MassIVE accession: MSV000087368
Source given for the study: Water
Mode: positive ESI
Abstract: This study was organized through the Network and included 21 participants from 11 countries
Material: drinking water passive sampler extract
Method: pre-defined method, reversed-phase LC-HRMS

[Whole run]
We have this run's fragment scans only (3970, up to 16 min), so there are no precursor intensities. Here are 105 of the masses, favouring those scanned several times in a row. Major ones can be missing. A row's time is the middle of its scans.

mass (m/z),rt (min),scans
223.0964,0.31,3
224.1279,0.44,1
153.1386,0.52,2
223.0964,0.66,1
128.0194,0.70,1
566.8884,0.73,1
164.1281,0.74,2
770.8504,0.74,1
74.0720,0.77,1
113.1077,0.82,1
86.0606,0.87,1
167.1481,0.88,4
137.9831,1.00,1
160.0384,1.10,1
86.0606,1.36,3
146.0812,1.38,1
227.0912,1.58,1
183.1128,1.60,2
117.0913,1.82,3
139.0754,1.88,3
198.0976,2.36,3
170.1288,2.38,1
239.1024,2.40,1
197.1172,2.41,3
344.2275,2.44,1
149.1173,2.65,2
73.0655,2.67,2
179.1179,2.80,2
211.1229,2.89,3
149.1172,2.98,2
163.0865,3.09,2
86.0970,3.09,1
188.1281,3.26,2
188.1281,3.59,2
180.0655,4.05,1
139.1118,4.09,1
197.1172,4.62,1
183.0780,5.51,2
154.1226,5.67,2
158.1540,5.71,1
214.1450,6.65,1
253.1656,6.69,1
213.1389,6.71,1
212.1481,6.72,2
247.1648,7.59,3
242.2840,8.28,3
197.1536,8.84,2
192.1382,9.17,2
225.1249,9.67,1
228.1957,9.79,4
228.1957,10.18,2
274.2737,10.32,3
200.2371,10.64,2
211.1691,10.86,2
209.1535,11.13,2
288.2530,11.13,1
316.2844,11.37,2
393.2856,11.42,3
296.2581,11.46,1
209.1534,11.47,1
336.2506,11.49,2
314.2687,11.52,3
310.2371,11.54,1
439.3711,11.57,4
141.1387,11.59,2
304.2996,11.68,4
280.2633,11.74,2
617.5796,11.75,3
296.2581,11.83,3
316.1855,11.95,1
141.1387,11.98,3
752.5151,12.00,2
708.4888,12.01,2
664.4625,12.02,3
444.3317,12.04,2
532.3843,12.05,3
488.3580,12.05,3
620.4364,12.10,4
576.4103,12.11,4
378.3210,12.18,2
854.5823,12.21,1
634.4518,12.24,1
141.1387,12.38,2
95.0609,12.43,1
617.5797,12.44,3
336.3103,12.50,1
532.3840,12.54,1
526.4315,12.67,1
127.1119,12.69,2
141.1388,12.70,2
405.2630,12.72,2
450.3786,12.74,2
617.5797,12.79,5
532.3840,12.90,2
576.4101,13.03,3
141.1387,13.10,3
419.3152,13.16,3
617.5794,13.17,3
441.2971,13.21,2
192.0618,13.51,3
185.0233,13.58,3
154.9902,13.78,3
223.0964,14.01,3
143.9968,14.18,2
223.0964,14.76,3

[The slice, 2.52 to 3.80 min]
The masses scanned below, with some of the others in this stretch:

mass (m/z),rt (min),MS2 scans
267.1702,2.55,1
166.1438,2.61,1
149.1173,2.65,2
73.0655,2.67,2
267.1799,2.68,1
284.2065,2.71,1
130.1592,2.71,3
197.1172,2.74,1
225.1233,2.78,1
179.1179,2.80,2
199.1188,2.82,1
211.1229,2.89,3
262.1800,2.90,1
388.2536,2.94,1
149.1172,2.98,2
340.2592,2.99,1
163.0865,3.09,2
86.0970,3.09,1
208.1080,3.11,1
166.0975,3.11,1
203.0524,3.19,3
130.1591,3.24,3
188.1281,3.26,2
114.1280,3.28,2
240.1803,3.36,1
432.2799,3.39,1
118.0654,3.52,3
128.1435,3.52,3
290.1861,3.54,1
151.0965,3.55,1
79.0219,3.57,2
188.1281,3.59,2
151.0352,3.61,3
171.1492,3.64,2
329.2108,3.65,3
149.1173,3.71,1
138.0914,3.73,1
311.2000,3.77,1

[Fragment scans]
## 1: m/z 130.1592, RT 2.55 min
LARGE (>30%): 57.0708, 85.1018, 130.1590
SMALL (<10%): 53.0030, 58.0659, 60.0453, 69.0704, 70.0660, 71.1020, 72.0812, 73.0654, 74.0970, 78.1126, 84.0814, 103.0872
The ion is C8H20N+. Likely class: Organonitrogen compounds.
Peak formulas, by exact mass:
130.1590 precursor
85.1018 C6H13+ loss of C2H7N
74.0970 C4H12N+ loss of C4H8
72.0812 C4H10N+ loss of C4H10
69.0704 C5H9+
58.0659 C3H8N+ loss of C5H12
57.0708 C4H9+ loss of C4H11N

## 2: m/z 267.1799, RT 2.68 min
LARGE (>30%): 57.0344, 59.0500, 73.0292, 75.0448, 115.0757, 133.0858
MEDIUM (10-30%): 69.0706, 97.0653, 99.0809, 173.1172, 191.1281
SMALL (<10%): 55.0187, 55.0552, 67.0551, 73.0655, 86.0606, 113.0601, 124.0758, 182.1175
C12H27O6+; most likely C12H26O6 as [M+H]+. No structure assigned.
Candidates for C12H26O6 [M+H]+, with the chance of each:
1-[2,3-bis(2-hydroxypropoxy)propoxy]propan-2-ol, CC(O)COCC(COCC(C)O)OCC(C)O, p=0.09
3-[2,3-bis(3-hydroxypropoxy)propoxy]propan-1-ol, OCCCOCC(COCCCO)OCCCO, p=0.06
none of these, p=0.85
Peak formulas, by exact mass:
191.1281 C9H19O4+ loss of C3H8O2
173.1172 C9H17O3+
133.0858 C6H13O3+ loss of C6H14O3
115.0757 C6H11O2+
99.0809 C6H11O+
97.0653 C6H9O+
75.0448 C3H7O2+ loss of C9H20O4
73.0655 C4H9O+ loss of C8H18O5
73.0292 C3H5O2+
69.0706 C5H9+
59.0500 C3H7O+
57.0344 C3H5O+
55.0552 C4H7+

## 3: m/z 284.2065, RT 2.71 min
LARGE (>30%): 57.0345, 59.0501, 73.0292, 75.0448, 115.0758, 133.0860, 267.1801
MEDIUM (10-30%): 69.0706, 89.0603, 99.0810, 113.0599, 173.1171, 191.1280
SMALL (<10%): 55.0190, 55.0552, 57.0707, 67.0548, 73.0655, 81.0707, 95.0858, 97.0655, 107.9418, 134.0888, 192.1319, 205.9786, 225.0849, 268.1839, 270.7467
Elutes with scan 2, and together they fit one molecule, C12H26O6, as [M+H]+ there and [M+NH4]+ here. So this ion is probably C12H30NO6+.
Candidates for C12H26O6 [M+NH4]+, with the chance of each:
1-[2,3-bis(2-hydroxypropoxy)propoxy]propan-2-ol, CC(O)COCC(COCC(C)O)OCC(C)O, p=0.30
3-[2,3-bis(3-hydroxypropoxy)propoxy]propan-1-ol, OCCCOCC(COCCCO)OCCCO, p=0.04
none of these, p=0.66
Peak formulas, by exact mass:
267.1801 C12H27O6+ loss of NH3
191.1280 C9H19O4+
173.1171 C9H17O3+
133.0860 C6H13O3+
115.0758 C6H11O2+
113.0599 C6H9O2+
99.0810 C6H11O+
97.0655 C6H9O+
95.0858 C7H11+
89.0603 C4H9O2+
81.0707 C6H9+
75.0448 C3H7O2+
73.0655 C4H9O+
73.0292 C3H5O2+
69.0706 C5H9+
67.0548 C5H7+
59.0501 C3H7O+
57.0707 C4H9+
57.0345 C3H5O+
55.0552 C4H7+

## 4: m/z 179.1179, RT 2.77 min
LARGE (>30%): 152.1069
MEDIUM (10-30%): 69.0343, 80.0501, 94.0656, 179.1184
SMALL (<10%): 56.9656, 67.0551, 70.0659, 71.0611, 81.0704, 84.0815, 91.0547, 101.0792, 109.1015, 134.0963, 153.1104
The ion is C10H15N2O+.
Peak formulas, by exact mass:
179.1184 precursor
152.1069 C9H14NO+ loss of HCN
134.0963 C9H12N+ loss of CH3NO
94.0656 C6H8N+ loss of C4H7NO
84.0815 C5H10N+ loss of C5H5NO
81.0704 C6H9+ loss of C4H6N2O
80.0501 C5H6N+ loss of C5H9NO
71.0611 C3H7N2+ loss of C7H8O
70.0659 C4H8N+ loss of C6H7NO
69.0343 C4H5O+ loss of C6H10N2
67.0551 C5H7+ loss of C5H8N2O

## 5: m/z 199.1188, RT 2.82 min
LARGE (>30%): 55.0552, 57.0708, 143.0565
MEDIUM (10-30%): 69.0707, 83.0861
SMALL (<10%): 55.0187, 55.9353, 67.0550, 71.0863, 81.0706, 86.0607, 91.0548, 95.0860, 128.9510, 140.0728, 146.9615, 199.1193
C8H15N4O2+; most likely C8H14N4O2 as [M+H]+. No structure assigned.
Peak formulas, by exact mass:
199.1193 precursor
143.0565 C4H7N4O2+ loss of C4H8
83.0861 C6H11+ loss of C2H4N4O2
81.0706 C6H9+ loss of C2H6N4O2
71.0863 C5H11+ loss of C3H4N4O2
69.0707 C5H9+ loss of C3H6N4O2
57.0708 C4H9+ loss of C4H6N4O2
55.0552 C4H7+ loss of C4H8N4O2

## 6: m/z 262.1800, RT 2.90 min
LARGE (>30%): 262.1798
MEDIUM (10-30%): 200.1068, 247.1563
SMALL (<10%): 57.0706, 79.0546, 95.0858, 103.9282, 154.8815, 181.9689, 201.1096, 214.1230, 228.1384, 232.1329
The ion is C16H24NO2+.
Peak formulas, by exact mass:
262.1798 precursor
247.1563 C15H21NO2+•
232.1329 C14H18NO2+ loss of C2H6
228.1384 C15H18NO+
214.1230 C14H16NO+
200.1068 C13H14NO+
95.0858 C7H11+ loss of C9H13NO2

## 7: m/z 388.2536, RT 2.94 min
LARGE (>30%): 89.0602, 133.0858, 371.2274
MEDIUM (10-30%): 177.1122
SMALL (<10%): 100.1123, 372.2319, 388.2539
Octaethylene glycol, OCCOCCOCCOCCOCCOCCOCCOCCO; C16H34O9, [M+NH4]+. No standard was run. Likely class: Organooxygen compounds.
Candidates for C16H34O9 [M+NH4]+, with the chance of each:
Octaethylene glycol, OCCOCCOCCOCCOCCOCCOCCOCCO, p=0.90
none of these, p=0.10
Peak formulas, by exact mass:
388.2539 precursor
371.2274 C16H35O9+ loss of NH3
177.1122 C8H17O4+ (*CCOCCOCCOCCO)
133.0858 C6H13O3+ (*CCOCCOCCO)
89.0602 C4H9O2+ (*CCOCCO)

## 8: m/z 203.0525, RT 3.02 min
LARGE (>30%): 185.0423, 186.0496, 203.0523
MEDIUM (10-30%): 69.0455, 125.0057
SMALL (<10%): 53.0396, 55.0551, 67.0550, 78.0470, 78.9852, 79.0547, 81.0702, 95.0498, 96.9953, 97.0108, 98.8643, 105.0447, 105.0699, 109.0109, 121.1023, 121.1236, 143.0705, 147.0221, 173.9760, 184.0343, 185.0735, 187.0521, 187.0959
Tentatively Diphenylsulfoxide, [O-][S+](c1ccccc1)c1ccccc1 (C12H10OS, [M+H]+). Likely class: Benzene and substituted derivatives.
Candidates for C12H10OS [M+H]+, with the chance of each:
Diphenylsulfoxide, [O-][S+](c1ccccc1)c1ccccc1, p=0.58
none of these, p=0.42
Peak formulas, by exact mass:
203.0523 precursor
186.0496 C12H10S+•
185.0423 C12H9S+ loss of H2O
125.0057 C6H5OS+ loss of C6H6
109.0109 C6H5S+ loss of C6H6O
105.0699 C8H9+ loss of C4H2OS
97.0108 C5H5S+ loss of C7H6O
95.0498 C6H7O+ loss of C6H4S
79.0547 C6H7+ loss of C6H4OS
67.0550 C5H7+ loss of C7H4OS
55.0551 C4H7+ loss of C8H4OS
53.0396 C4H5+ loss of C8H6OS

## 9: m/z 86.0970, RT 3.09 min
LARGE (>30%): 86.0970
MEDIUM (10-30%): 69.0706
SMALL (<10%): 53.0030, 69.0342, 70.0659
Best ion formula, uncertain: C5H12N+.
Candidates, with the chance of each:
Piperidine, C1CCNCC1 as [M+H]+, p=0.14
methyl-methylidene-propan-2-ylazanium, C=[N+](C)C(C)C as [M]+, p=0.08
2-methylbutan-1-imine, CCC(C)C=N as [M+H]+, p=0.03
none of these, p=0.75
Peak formulas, by exact mass:
86.0970 precursor
70.0659 C4H8N+ loss of CH4
69.0706 C5H9+ loss of NH3

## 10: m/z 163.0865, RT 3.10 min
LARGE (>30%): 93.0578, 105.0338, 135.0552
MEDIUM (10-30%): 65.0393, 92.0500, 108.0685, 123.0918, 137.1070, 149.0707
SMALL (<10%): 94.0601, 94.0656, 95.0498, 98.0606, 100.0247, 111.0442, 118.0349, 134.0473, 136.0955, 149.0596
The ion is C9H11N2O+.
Peak formulas, by exact mass:
149.0707 C8H9N2O+ loss of CH2
135.0552 C7H7N2O+ loss of C2H4
108.0685 C6H8N2+•
105.0338 C7H5O+ loss of C2H6N2
98.0606 C5H8NO+ loss of C4H3N
95.0498 C6H7O+ loss of C3H4N2
94.0656 C6H8N+ loss of C3H3NO
93.0578 C6H7N+•
92.0500 C6H6N+ loss of C3H5NO
65.0393 C5H5+ loss of C4H6N2O

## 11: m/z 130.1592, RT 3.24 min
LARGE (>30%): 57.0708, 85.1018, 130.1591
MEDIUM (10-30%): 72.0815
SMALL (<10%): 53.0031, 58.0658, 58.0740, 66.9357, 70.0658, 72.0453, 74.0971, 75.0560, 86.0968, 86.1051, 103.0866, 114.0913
The ion is C8H20N+. Likely class: Organonitrogen compounds.
Peak formulas, by exact mass:
130.1591 precursor
86.0968 C5H12N+ loss of C3H8
85.1018 C6H13+ loss of C2H7N
74.0971 C4H12N+ loss of C4H8
72.0815 C4H10N+ loss of C4H10
58.0658 C3H8N+ loss of C5H12
57.0708 C4H9+ loss of C4H11N

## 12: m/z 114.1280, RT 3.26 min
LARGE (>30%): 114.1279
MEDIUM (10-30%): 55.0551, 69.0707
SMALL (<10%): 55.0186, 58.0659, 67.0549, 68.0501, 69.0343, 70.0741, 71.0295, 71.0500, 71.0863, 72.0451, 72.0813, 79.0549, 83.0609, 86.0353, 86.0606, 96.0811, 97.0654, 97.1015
C7H16N+; most likely C7H15N as [M+H]+. No structure assigned.
Candidates for C7H15N [M+H]+, with the chance of each:
Azocane, C1CCCNCCC1, p=0.11
2,6-Dimethylpiperidine, CC1CCCC(C)N1, p=0.05
2-ethylpiperidine, CCC1CCCCN1, p=0.05
2,4-dimethylpiperidine, CC1CCNC(C)C1, p=0.04
none of these, p=0.75
Peak formulas, by exact mass:
114.1279 precursor
97.1015 C7H13+ loss of NH3
72.0813 C4H10N+ loss of C3H6
69.0707 C5H9+ loss of C2H7N
58.0659 C3H8N+ loss of C4H8
55.0551 C4H7+ loss of C3H9N

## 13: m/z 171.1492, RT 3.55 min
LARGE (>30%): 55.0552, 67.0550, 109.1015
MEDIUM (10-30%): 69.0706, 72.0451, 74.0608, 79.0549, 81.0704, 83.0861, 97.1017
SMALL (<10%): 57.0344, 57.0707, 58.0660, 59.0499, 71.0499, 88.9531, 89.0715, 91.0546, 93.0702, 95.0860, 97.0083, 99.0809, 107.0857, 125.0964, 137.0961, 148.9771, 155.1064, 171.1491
C9H19N2O+; most likely C9H18N2O as [M+H]+. No structure assigned.
Peak formulas, by exact mass:
171.1491 precursor
125.0964 C8H13O+ loss of CH6N2
109.1015 C8H13+ loss of CH6N2O
107.0857 C8H11+
99.0809 C6H11O+ loss of C3H8N2
97.1017 C7H13+ loss of C2H6N2O
95.0860 C7H11+ loss of C2H8N2O
93.0702 C7H9+
91.0546 C7H7+
89.0715 C3H9N2O+ loss of C6H10
83.0861 C6H11+ loss of C3H8N2O
81.0704 C6H9+ loss of C3H10N2O
79.0549 C6H7+
74.0608 C3H8NO+ loss of C6H11N
72.0451 C3H6NO+ loss of C6H13N
71.0499 C4H7O+ loss of C5H12N2
69.0706 C5H9+ loss of C4H10N2O
67.0550 C5H7+ loss of C4H12N2O
59.0499 C3H7O+ loss of C6H12N2
58.0660 C3H8N+ loss of C6H11NO
57.0707 C4H9+ loss of C5H10N2O
57.0344 C3H5O+ loss of C6H14N2
55.0552 C4H7+ loss of C5H12N2O

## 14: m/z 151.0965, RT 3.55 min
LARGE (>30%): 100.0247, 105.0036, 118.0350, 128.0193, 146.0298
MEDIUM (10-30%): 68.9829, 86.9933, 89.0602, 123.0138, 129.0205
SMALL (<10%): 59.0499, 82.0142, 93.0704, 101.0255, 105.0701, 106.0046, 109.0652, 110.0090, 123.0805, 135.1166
Best ion formula, uncertain: C6H15O4+. Much of the strong signal is not assigned to this ion.

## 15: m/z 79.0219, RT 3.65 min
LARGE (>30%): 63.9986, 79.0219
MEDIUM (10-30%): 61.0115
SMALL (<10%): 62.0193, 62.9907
Best ion formula, uncertain: C2H7OS+.
Candidates for C2H6OS [M+H]+, with the chance of each:
Dimethyl sulfoxide, C[S+](C)[O-], p=0.31
2-Mercaptoethanol, OCCS, p=0.04
none of these, p=0.65
Peak formulas, by exact mass:
79.0219 precursor
61.0115 C2H5S+ loss of H2O

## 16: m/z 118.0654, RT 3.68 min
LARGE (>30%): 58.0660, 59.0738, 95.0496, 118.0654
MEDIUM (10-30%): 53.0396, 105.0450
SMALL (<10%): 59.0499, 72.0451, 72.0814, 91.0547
The ion is C8H8N+.

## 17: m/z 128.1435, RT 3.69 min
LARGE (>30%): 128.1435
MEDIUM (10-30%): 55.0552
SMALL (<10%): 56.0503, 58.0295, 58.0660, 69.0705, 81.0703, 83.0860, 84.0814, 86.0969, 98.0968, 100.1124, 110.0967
C8H18N+; most likely C8H17N as [M+H]+. No structure assigned.
Candidates for C8H17N [M+H]+, with the chance of each:
N-ethylhex-2-en-1-amine, CCCC=CCNCC, p=0.21
N-Ethyl-hexahydro-1H-azepine, CCN1CCCCCC1, p=0.05
N-Ethylcyclohexylamine, CCNC1CCCCC1, p=0.03
none of these, p=0.71
Peak formulas, by exact mass:
128.1435 precursor
100.1124 C6H14N+ loss of C2H4
98.0968 C6H12N+ loss of C2H6
86.0969 C5H12N+ loss of C3H6
84.0814 C5H10N+ loss of C3H8
83.0860 C6H11+ loss of C2H7N
69.0705 C5H9+ loss of C3H9N
58.0660 C3H8N+ loss of C5H10
56.0503 C3H6N+ loss of C5H12
55.0552 C4H7+ loss of C4H11N

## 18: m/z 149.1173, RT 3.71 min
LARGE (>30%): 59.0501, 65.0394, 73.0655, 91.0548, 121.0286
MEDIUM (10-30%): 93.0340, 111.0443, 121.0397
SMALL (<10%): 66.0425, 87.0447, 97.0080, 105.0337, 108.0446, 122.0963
Best ion formula, uncertain: C7H17O3+.

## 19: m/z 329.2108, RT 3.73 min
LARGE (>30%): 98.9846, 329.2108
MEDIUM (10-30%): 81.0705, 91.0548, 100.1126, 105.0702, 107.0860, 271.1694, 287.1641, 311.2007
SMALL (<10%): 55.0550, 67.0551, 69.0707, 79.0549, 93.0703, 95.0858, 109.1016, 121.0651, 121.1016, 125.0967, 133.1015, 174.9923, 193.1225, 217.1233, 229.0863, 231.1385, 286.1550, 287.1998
C21H29O3+; most likely C21H28O3 as [M+H]+. No structure assigned. Likely class: Benzopyrans.
Candidates for C21H28O3 [M+H]+, with the chance of each:
CCCCCc1cc(O)c2c(c1)OC(C)(C)C1=C2CC(C)CC1=O, p=0.11
CCCCCc1cc(O)c2c(c1)OC(C)(C)C1=C2C(=O)C(C)CC1, p=0.05
none of these, p=0.84
Peak formulas, by exact mass:
329.2108 precursor
311.2007 C21H27O2+ loss of H2O
287.1641 C18H23O3+ loss of C3H6
271.1694 C18H23O2+ loss of C3H6O
231.1385 C15H19O2+ loss of C6H10O
229.0863 C14H13O3+ loss of C7H16
217.1233 C14H17O2+ loss of C7H12O
193.1225 C12H17O2+ loss of C9H12O
133.1015 C10H13+ loss of C11H16O3
125.0967 C8H13O+
121.1016 C9H13+
121.0651 C8H9O+
109.1016 C8H13+
107.0860 C8H11+
105.0702 C8H9+
95.0858 C7H11+
93.0703 C7H9+
91.0548 C7H7+
81.0705 C6H9+
79.0549 C6H7+
69.0707 C5H9+
67.0551 C5H7+
55.0550 C4H7+

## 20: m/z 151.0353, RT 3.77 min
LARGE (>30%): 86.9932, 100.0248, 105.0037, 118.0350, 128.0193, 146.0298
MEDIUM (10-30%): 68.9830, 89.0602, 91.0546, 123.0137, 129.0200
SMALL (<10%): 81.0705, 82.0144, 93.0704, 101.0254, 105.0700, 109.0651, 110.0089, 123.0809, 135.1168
Likely magnesium adduct ion: MgC5H7N2O2+.

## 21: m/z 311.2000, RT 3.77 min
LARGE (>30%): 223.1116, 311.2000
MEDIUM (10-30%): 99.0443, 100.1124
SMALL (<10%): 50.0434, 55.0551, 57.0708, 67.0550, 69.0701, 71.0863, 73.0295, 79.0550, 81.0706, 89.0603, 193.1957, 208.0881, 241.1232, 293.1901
Tentatively Cannabinol, CCCCCc1cc(O)c2c(c1)OC(C)(C)c1ccc(C)cc1-2 or a related isomer (C21H26O2, [M+H]+).
Candidates for C21H26O2 [M+H]+, with the chance of each:
Cannabinol, CCCCCc1cc(O)c2c(c1)OC(C)(C)c1ccc(C)cc1-2, p=0.23
2,4,6-trimethyl-3-pentyl-6H-benzo[c]chromen-1-ol, CCCCCc1c(C)c(O)c2c(c1C)OC(C)c1ccccc1-2, p=0.11
Cannabinodiol, C=C(C)c1ccc(C)cc1-c1c(O)cc(CCCCC)cc1O, p=0.06
6,9,9-trimethyl-3-pentylxanthen-1-ol, CCCCCc1cc(O)c2c(c1)Oc1cc(C)ccc1C2(C)C, p=0.05
none of these, p=0.55
Peak formulas, by exact mass:
311.2000 precursor
293.1901 C21H25O+ loss of H2O
241.1232 C16H17O2+ loss of C5H10
223.1116 C16H15O+ loss of C5H12O
208.0881 C15H12O+•
99.0443 C5H7O2+
81.0706 C6H9+
79.0550 C6H7+
73.0295 C3H5O2+
71.0863 C5H11+
69.0701 C5H9+
67.0550 C5H7+
57.0708 C4H9+
55.0551 C4H7+

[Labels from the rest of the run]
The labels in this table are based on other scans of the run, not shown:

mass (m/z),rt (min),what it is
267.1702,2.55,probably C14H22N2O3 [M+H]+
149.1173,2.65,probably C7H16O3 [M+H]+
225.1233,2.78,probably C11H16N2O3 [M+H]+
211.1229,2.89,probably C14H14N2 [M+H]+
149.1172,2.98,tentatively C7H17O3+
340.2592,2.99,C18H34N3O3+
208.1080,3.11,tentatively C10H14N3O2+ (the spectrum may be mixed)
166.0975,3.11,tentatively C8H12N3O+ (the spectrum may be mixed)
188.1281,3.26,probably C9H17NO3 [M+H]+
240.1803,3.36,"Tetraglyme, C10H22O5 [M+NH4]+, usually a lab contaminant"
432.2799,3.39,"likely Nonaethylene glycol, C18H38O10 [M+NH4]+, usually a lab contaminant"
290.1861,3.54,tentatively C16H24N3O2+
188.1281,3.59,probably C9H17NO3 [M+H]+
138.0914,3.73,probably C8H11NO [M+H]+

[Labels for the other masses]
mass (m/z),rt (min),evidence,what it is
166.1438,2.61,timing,probably [M+NH4]+ of the molecule that gives 149.1173 (C7H16O3)
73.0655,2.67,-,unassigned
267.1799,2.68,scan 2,probably C12H26O6 [M+H]+
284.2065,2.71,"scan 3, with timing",probably [M+NH4]+ of the molecule that gives 267.1799 (C12H26O6)
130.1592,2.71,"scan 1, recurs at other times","C8H20N+ (perhaps background, or a peak's tail)"
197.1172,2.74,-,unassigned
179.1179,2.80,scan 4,C10H15N2O+
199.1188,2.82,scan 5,probably C8H14N4O2 [M+H]+
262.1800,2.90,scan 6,C16H24NO2+
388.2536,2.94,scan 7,"Octaethylene glycol, C16H34O9 [M+NH4]+, usually a lab contaminant"
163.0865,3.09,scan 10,C9H11N2O+
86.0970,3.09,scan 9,tentatively C5H12N+
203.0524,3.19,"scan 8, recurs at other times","tentatively Diphenylsulfoxide, C12H10OS [M+H]+, usually a lab contaminant (perhaps background, or a peak's tail)"
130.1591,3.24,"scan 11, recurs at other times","C8H20N+ (perhaps background, or a peak's tail)"
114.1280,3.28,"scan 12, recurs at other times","probably C7H15N [M+H]+ (perhaps background, or a peak's tail)"
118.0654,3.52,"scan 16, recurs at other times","probably C8H8N+ (perhaps background, or a peak's tail)"
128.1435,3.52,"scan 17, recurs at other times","probably C8H17N [M+H]+ (perhaps background, or a peak's tail)"
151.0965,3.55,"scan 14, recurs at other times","tentatively C6H15O4+ (the spectrum may be mixed) (perhaps background, or a peak's tail)"
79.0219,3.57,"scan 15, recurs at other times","tentatively C2H7OS+ (perhaps background, or a peak's tail)"
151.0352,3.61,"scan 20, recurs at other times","probably a magnesium adduct ion (perhaps background, or a peak's tail)"
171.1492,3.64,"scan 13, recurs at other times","probably C9H18N2O [M+H]+ (perhaps background, or a peak's tail)"
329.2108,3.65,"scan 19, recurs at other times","probably C21H28O3 [M+H]+ (perhaps background, or a peak's tail)"
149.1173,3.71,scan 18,tentatively C7H17O3+
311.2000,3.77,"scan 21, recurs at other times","tentatively Cannabinol or an isomer, C21H26O2 [M+H]+ (perhaps background, or a peak's tail)"

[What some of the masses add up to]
- At 2.65 min, 2 masses probably come from one molecule, C7H16O3: 149.1173 [M+H]+ and 166.1438 [M+NH4]+.
- At 2.68 min, 2 masses probably come from one molecule, C12H26O6: 267.1799 [M+H]+ and 284.2065 [M+NH4]+.